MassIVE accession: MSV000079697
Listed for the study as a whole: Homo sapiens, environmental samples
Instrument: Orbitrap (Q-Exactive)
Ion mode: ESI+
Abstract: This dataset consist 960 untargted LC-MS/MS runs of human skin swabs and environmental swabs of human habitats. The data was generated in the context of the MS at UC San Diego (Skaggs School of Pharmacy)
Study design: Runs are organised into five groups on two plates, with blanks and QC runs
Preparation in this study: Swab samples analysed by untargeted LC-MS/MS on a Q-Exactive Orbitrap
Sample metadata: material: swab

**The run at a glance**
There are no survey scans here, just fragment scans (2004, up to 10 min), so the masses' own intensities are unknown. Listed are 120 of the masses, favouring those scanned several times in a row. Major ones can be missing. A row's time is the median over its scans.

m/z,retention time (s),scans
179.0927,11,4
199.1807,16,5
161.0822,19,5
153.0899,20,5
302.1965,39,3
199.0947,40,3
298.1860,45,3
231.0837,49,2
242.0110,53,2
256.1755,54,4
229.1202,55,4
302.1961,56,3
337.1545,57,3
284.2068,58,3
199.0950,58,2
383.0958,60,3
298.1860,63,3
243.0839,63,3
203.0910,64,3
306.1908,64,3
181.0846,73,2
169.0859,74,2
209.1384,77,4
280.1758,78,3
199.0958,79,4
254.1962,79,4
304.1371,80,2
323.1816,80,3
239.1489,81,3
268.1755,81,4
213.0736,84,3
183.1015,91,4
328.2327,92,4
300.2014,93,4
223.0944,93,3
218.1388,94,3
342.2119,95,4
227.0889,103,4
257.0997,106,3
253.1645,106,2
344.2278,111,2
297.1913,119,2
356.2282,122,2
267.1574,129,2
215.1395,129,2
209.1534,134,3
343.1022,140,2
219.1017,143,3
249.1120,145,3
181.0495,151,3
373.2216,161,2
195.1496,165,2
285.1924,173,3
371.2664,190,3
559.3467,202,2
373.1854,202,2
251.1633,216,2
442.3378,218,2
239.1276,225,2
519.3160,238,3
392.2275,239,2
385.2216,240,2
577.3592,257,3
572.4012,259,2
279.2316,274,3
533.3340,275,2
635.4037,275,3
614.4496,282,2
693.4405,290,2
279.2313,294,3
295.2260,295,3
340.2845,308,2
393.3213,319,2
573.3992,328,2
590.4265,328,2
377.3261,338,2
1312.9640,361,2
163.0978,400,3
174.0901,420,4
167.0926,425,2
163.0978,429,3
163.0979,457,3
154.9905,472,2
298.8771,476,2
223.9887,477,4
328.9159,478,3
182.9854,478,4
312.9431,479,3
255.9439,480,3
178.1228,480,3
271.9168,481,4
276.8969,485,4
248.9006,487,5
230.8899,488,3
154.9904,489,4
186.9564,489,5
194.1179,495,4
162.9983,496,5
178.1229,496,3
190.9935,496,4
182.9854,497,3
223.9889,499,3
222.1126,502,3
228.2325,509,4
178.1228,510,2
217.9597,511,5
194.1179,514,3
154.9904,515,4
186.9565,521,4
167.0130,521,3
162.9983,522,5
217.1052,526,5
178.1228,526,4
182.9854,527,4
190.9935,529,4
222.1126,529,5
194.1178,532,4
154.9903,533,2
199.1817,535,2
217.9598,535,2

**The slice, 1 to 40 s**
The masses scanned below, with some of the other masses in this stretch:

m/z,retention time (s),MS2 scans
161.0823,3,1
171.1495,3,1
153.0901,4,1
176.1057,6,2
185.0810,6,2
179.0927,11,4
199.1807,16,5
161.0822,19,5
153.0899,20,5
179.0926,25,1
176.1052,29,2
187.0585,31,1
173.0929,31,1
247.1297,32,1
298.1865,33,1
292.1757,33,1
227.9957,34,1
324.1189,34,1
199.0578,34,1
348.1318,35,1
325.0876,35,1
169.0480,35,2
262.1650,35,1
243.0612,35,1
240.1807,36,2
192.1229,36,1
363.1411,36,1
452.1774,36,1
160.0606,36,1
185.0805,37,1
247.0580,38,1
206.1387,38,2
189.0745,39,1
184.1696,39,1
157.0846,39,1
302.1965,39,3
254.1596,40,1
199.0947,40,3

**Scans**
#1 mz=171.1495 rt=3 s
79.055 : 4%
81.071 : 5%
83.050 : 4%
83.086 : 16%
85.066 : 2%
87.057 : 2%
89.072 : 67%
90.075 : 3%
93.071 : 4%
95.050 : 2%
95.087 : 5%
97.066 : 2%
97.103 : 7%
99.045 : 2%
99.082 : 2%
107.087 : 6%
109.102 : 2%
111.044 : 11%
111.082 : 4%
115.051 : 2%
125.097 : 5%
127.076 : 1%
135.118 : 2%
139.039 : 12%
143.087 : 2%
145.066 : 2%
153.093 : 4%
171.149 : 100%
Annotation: C9H19N2O+; most likely C9H18N2O as [M+H]+. No structure assigned.
Possible structures for C9H18N2O [M+H]+ (probability): 3-Cyclohexyl-1,1-dimethylurea, CN(C)C(=O)NC1CCCCC1 0.25; 1-Cyclohexyl-3-ethylurea, CCNC(=O)NC1CCCCC1 0.05; something else 0.70
Fragment ions: 171.149 = C9H19N2O+ (precursor); 125.097 = C8H13O+ (CH6N2 lost); 95.087 = C7H11+ (C2H8N2O lost); 89.072 = C3H9N2O+ (C6H10 lost); 83.086 = C6H11+ (C3H8N2O lost); 83.050 = C5H7O+ (C4H12N2 lost)

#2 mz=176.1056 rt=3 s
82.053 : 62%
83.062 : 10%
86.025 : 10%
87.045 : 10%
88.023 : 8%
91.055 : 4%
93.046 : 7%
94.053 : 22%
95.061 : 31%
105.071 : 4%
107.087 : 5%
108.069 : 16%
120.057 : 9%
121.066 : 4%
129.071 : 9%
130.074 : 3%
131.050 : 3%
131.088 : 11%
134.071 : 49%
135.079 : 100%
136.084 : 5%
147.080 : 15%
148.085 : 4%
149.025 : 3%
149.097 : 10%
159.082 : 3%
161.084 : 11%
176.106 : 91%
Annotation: Small ions: 134.071 C7H8N3+.

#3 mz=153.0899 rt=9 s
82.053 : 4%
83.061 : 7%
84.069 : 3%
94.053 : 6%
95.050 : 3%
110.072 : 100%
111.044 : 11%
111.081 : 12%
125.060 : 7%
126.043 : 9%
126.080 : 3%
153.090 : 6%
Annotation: C9H13O2+; most likely C9H12O2 as [M+H]+. No structure assigned.

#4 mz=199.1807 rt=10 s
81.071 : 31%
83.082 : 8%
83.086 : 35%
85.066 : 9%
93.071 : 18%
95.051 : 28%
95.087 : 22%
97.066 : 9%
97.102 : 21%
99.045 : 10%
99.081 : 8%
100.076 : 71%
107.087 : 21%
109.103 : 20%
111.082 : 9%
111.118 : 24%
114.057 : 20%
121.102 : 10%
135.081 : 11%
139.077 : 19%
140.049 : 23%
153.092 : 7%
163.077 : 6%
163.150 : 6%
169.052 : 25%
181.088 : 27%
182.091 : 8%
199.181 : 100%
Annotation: Best ion formula, uncertain: C11H23N2O+. This ion alone may not settle the call.

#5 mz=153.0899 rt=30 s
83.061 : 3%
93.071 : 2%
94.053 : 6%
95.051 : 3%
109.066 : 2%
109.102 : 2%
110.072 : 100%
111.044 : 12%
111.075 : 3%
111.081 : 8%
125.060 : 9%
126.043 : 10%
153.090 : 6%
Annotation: C9H13O2+; most likely C9H12O2 as [M+H]+. No structure assigned.

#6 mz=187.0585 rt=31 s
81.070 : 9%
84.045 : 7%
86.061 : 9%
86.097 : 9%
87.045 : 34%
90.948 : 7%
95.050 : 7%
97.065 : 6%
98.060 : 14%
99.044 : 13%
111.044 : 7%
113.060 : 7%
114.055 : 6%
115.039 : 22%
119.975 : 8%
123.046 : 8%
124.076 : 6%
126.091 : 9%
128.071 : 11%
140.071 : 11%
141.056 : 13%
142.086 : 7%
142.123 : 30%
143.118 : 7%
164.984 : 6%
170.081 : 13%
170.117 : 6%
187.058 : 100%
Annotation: Small ions: 115.039 C5H7O3+, 114.055 C5H8NO2+, 99.044 C5H7O2+, 97.065 C6H9O+, 95.050 C6H7O+, 87.045 C4H7O2+, 84.045 C4H6NO+.

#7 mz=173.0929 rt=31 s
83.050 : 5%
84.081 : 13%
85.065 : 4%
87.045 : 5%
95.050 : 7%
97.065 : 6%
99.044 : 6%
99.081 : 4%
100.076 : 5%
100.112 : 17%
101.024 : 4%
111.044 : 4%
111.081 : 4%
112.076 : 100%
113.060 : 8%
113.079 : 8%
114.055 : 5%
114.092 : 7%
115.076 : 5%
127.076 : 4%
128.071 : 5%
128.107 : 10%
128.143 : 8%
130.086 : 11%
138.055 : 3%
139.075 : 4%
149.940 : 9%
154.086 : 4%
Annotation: C7H13N2O3+; most likely C7H12N2O3 as [M+H]+. No structure assigned.
Fragment ions: 130.086 = C6H12NO2+ (HNCO lost); 128.071 = C6H10NO2+ (CH3NO lost); 115.076 = C6H11O2+ (CH2N2O lost); 114.092 = C6H12NO+ (CHNO2 lost); 114.055 = C5H8NO2+ (C2H5NO lost); 113.060 = C6H9O2+ (CH4N2O lost); 112.076 = C6H10NO+ (CH3NO2 lost); 111.044 = C6H7O2+ (CH6N2O lost); 100.076 = C5H10NO+ (C2H3NO2 lost); 99.044 = C5H7O2+ (C2H6N2O lost); 97.065 = C6H9O+ (CH4N2O2 lost); 95.050 = C6H7O+ (CH6N2O2 lost); 87.045 = C4H7O2+ (C3H6N2O lost); 84.081 = C5H10N+ (C2H3NO3 lost); 83.050 = C5H7O+ (C2H6N2O2 lost)

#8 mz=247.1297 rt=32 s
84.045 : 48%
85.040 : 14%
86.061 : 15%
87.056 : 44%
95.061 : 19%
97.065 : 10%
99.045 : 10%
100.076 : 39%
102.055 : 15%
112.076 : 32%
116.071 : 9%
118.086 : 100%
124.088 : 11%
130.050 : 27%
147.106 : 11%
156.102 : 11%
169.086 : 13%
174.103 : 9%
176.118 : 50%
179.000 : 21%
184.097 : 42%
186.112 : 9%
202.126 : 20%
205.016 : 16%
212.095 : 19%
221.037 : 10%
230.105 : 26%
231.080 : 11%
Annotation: C10H19N2O5+; most likely C10H18N2O5 as [M+H]+. No structure assigned. A better scan would help confirm this.
Possible structures for C10H18N2O5 [M+H]+ (probability): gamma-glutamylvaline, CC(C)C(NC(=O)CCC(N)C(=O)O)C(=O)O 0.06; 2-amino-5-[[(1S)-1-carboxybutyl]amino]-5-oxopentanoic acid, CCCC(NC(=O)CCC(N)C(=O)O)C(=O)O 0.04; something else 0.90
Fragment ions: 186.112 = C9H16NO3+ (CH3NO2 lost); 184.097 = C9H14NO3+ (CH5NO2 lost); 169.086 = C9H13O3+ (CH6N2O2 lost); 156.102 = C8H14NO2+ (C2H5NO3 lost); 130.050 = C5H8NO3+ (C5H11NO2 lost); 118.086 = C5H12NO2+ (C5H7NO3 lost); 116.071 = C5H10NO2+ (C5H9NO3 lost); 112.076 = C6H10NO+ (C4H9NO4 lost); 102.055 = C4H8NO2+ (C6H11NO3 lost); 100.076 = C5H10NO+ (C5H9NO4 lost); 99.045 = C5H7O2+ (C5H12N2O3 lost); 97.065 = C6H9O+ (C4H10N2O4 lost); 95.061 = C5H7N2+ (C5H12O5 lost); 87.056 = C3H7N2O+ (C7H12O4 lost); 86.061 = C4H8NO+ (C6H11NO4 lost); 85.040 = C3H5N2O+ (C7H14O4 lost); 84.045 = C4H6NO+ (C6H13NO4 lost)

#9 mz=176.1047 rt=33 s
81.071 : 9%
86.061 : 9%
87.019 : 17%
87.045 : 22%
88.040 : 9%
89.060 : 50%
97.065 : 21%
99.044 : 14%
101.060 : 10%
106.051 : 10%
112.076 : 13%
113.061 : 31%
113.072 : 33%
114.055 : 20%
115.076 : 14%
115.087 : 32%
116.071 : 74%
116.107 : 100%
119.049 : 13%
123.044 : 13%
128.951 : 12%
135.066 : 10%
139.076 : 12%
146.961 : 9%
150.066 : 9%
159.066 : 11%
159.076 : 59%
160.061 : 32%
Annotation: Best ion formula, uncertain: C9H15NNaO+. This ion alone may not settle the call. Some main peaks are unassigned, so the spectrum may be mixed.

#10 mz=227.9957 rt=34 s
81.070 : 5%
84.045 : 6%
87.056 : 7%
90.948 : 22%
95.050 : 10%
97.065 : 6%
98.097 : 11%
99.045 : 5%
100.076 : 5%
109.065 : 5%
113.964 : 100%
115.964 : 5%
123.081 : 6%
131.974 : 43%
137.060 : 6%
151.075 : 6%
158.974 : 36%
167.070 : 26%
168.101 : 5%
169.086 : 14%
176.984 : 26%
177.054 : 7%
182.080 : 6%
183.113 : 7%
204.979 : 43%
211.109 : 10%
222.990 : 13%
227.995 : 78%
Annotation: Reads as iron adduct ion (FeC7H10NO4+).

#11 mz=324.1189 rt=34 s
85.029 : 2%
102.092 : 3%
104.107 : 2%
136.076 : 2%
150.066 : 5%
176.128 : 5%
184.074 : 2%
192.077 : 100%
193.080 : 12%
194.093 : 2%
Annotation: Precursor loses C5H8O4 to 192.077. Candidate ion formulas, none certain: C14H18N3O6+, score 0.88. Top candidate: [M+H]+ of C14H17N3O6. Under C14H18N3O6+: assigned product ions: 192.077 C9H10N3O2+, 150.066 C7H8N3O+.

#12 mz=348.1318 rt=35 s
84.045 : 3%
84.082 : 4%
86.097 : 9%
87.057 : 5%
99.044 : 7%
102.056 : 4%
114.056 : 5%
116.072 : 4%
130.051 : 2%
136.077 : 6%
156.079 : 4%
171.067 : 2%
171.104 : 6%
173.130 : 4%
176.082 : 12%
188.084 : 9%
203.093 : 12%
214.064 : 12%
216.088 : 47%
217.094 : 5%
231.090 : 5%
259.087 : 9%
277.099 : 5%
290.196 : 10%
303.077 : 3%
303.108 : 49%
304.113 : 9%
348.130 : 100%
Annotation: Likely Kinetin Riboside, OCC1OC(n2cnc3c(NCc4ccco4)ncnc32)C(O)C1O or a close isomer (C15H17N5O5, [M+H]+).
Possible structures for C15H17N5O5 [M+H]+ (probability): Kinetin Riboside, OCC1OC(n2cnc3c(NCc4ccco4)ncnc32)C(O)C1O 0.47; CC#Cc1nc(N)c2c(C(N)=O)cn(C3OC(CO)C(O)C3O)c2n1 0.06; something else 0.47
Fragment ions: 348.130 = C15H18N5O5+ (precursor); 303.108 = C14H15N4O4+ (CH3NO lost); 259.087 = C15H9N5+•; 231.090 = C13H13NO3+•; 216.088 = C10H10N5O+ (C5H8O4 lost); 188.084 = C12H12O2+•; 176.082 = C9H10N3O+ (C6H8N2O4 lost); 171.104 = C12H13N+•; 130.051 = C5H8NO3+; 99.044 = C5H7O2+; 86.097 = C5H12N+; 84.045 = C4H6NO+

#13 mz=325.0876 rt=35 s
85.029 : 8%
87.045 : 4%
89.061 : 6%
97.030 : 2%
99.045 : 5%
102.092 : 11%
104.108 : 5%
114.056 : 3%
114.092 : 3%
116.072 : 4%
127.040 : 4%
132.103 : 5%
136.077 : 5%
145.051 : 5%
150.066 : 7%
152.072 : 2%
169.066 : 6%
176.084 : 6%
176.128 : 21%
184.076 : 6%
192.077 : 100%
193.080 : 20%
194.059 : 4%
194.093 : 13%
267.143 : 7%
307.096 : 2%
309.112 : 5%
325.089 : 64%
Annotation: Best ion formula, uncertain: C13H18NaO8+. A better scan would help confirm this.
Fragment ions: 325.089 = C13H18NaO8+ (precursor); 169.066 = C12H9O+; 87.045 = C4H7O2+; 85.029 = C4H5O2+

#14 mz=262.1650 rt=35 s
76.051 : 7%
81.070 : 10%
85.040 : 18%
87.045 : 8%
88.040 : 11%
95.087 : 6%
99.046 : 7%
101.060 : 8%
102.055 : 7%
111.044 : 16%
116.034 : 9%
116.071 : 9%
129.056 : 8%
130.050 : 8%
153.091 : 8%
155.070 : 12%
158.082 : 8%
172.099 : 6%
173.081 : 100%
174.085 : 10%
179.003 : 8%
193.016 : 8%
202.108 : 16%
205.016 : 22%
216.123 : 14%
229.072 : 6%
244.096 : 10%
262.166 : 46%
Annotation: Best ion formula, uncertain: C12H24NO5+.
Fragment ions: 262.166 = C12H24NO5+ (precursor); 216.123 = C10H18NO4+ (C2H6O lost); 202.108 = C9H16NO4+ (C3H8O lost); 173.081 = C8H13O4+ (C4H11NO lost); 158.082 = C7H12NO3+ (C5H12O2 lost); 153.091 = C9H13O2+; 130.050 = C5H8NO3+ (C7H16O2 lost); 116.071 = C5H10NO2+ (C7H14O3 lost); 116.034 = C4H6NO3+ (C8H18O2 lost); 111.044 = C6H7O2+; 102.055 = C4H8NO2+ (C8H16O3 lost); 101.060 = C5H9O2+ (C7H15NO3 lost); 88.040 = C3H6NO2+ (C9H18O3 lost); 87.045 = C4H7O2+ (C8H17NO3 lost); 81.070 = C6H9+ (C6H15NO5 lost)

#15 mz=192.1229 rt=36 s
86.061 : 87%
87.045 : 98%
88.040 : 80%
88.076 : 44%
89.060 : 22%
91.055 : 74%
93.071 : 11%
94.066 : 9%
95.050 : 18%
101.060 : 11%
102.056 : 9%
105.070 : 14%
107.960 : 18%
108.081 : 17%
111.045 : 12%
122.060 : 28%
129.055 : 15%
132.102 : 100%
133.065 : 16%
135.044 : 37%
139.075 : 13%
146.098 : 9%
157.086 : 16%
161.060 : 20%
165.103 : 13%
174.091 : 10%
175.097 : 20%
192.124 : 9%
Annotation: Ion formula C8H18NO4+; adduct and structure open.
Fragment ions: 192.124 = C8H18NO4+ (precursor); 175.097 = C8H15O4+ (NH3 lost); 157.086 = C8H13O3+ (H2O + NH3 lost); 139.075 = C8H11O2+ (2 H2O + NH3 lost); 132.102 = C6H14NO2+ (C2H4O2 lost); 129.055 = C6H9O3+; 122.060 = C7H8NO+; 111.045 = C6H7O2+; 108.081 = C7H10N+; 101.060 = C5H9O2+ (C3H9NO2 lost); 95.050 = C6H7O+; 93.071 = C7H9+; 91.055 = C7H7+; 89.060 = C4H9O2+ (C4H9NO2 lost); 88.076 = C4H10NO+ (C4H8O3 lost); 88.040 = C3H6NO2+ (C5H12O2 lost); 87.045 = C4H7O2+ (C4H11NO2 lost); 86.061 = C4H8NO+ (C4H10O3 lost)

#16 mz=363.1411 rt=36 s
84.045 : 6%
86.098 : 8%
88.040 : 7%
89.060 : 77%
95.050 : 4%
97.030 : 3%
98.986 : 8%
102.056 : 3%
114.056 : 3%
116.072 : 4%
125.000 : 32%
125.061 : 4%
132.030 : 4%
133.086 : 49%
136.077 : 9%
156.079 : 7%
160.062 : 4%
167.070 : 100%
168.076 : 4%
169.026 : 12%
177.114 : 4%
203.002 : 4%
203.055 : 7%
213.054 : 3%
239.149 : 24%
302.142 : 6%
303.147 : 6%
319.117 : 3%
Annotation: C12H28O10P+; most likely C12H27O10P as [M+H]+. No structure assigned.
Possible structures for C12H27O10P [M+H]+ (probability): hexaethylene glycol monophosphate, O=P(O)(O)OCCOCCOCCOCCOCCOCCO 0.45; bis[2-[2-(2-hydroxyethoxy)ethoxy]ethyl] hydrogen phosphate, O=P(O)(OCCOCCOCCO)OCCOCCOCCO 0.04; something else 0.51
Fragment ions: 239.149 = C10H23O6+ (C2H5O4P lost); 169.026 = C4H10O5P+ (C8H18O5 lost); 167.070 = C9H11O3+; 125.000 = C2H6O4P+; 89.060 = C4H9O2+

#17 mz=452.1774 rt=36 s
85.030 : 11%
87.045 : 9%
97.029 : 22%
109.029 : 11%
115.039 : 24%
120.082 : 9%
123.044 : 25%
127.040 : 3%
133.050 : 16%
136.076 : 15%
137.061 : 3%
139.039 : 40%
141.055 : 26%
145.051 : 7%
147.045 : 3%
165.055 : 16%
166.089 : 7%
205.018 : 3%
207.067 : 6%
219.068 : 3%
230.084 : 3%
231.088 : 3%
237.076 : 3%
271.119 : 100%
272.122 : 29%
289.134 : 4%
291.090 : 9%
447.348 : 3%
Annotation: Tentatively COc1cc(OC2OC(COC3OCC(O)(CO)C3O)C(O)C(O)C2O)ccc1O or a related isomer (C18H26O12, [M+NH4]+).
Fragment ions: 271.119 = C13H19O6+ (C5H11NO6 lost); 165.055 = C9H9O3+; 141.055 = C7H9O3+; 139.039 = C7H7O3+; 133.050 = C5H9O4+; 123.044 = C7H7O2+; 115.039 = C5H7O3+; 109.029 = C6H5O2+; 97.029 = C5H5O2+

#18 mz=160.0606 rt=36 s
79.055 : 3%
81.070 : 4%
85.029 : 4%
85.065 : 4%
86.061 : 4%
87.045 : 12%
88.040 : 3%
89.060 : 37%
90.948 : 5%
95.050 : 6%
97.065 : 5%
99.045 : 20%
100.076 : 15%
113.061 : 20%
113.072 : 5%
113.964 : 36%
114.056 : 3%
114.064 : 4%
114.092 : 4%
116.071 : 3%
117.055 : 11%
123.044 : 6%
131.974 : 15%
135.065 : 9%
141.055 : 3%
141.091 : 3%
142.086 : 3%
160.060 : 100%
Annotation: Best ion formula, uncertain: C6H10NO4+. This spectrum alone may not be enough to confirm it.

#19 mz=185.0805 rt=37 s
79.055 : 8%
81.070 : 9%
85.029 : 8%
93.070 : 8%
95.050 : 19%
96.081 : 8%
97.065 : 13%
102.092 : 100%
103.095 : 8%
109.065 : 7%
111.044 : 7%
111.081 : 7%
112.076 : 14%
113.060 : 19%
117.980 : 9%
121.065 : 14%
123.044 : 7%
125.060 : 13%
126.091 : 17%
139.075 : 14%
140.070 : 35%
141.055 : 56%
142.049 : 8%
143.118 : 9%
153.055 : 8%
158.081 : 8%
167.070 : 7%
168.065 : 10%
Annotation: C9H13O4+; most likely C9H12O4 as [M+H]+. No structure assigned. Some main peaks are unassigned, so the spectrum may be mixed.

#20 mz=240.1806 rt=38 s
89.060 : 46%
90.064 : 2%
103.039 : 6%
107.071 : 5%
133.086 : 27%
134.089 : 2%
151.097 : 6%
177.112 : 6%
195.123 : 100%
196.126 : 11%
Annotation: [M+NH4]+ of C10H22O5, probably 3,6,9,12-Tetraoxatetradecan-1-ol, CCOCCOCCOCCOCCO. Class: Organooxygen compounds.
Possible structures for C10H22O5 [M+NH4]+ (probability): 3,6,9,12-Tetraoxatetradecan-1-ol, CCOCCOCCOCCOCCO 0.73; something else 0.27
Fragment ions: 195.123 = C8H19O5+ (C2H7N lost); 151.097 = C6H15O4+ (piece *OCCOCCOCCO); 107.071 = C4H11O3+ (piece *OCCOCCO); 103.039 = C4H7O3+; 89.060 = C4H9O2+

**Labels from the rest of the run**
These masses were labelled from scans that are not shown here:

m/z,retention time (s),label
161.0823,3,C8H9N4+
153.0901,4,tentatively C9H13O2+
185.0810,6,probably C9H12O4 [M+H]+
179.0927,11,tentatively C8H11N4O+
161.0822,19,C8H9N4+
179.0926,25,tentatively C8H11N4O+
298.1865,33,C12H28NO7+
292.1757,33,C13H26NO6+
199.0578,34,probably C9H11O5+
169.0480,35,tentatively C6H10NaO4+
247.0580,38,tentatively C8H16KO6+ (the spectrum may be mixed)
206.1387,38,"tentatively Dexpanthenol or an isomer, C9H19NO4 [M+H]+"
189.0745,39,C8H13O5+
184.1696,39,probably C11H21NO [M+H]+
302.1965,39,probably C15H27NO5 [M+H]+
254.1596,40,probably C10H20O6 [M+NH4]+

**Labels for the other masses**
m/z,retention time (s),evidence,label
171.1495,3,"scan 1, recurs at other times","probably C9H18N2O [M+H]+ (perhaps background, or a peak's tail)"
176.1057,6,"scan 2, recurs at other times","not assigned (perhaps background, or a peak's tail)"
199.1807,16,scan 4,tentatively C11H23N2O+
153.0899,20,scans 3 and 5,probably C9H12O2 [M+H]+
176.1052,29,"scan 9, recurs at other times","tentatively C9H15NNaO+ (the spectrum may be mixed) (perhaps background, or a peak's tail)"
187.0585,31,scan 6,not assigned
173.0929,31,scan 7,probably C7H12N2O3 [M+H]+
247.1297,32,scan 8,probably C10H18N2O5 [M+H]+
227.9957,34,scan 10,probably an iron adduct ion
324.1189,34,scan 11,not assigned
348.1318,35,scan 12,"likely Kinetin Riboside or an isomer, C15H17N5O5 [M+H]+"
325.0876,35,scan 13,tentatively C13H18NaO8+
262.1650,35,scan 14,tentatively C12H24NO5+
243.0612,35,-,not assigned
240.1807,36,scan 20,"likely 3,6,9,12-Tetraoxatetradecan-1-ol, C10H22O5 [M+NH4]+, usually a lab contaminant"
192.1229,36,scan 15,C8H18NO4+
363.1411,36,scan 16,probably C12H27O10P [M+H]+
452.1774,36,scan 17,"tentatively COc1cc(OC2OC(COC3OCC(O)(CO)C3O)C(O)C(O)C2O)ccc1O or an isomer, C18H26O12 [M+NH4]+"
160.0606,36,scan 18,tentatively C6H10NO4+
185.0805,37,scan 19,probably C9H12O4 [M+H]+ (the spectrum may be mixed)
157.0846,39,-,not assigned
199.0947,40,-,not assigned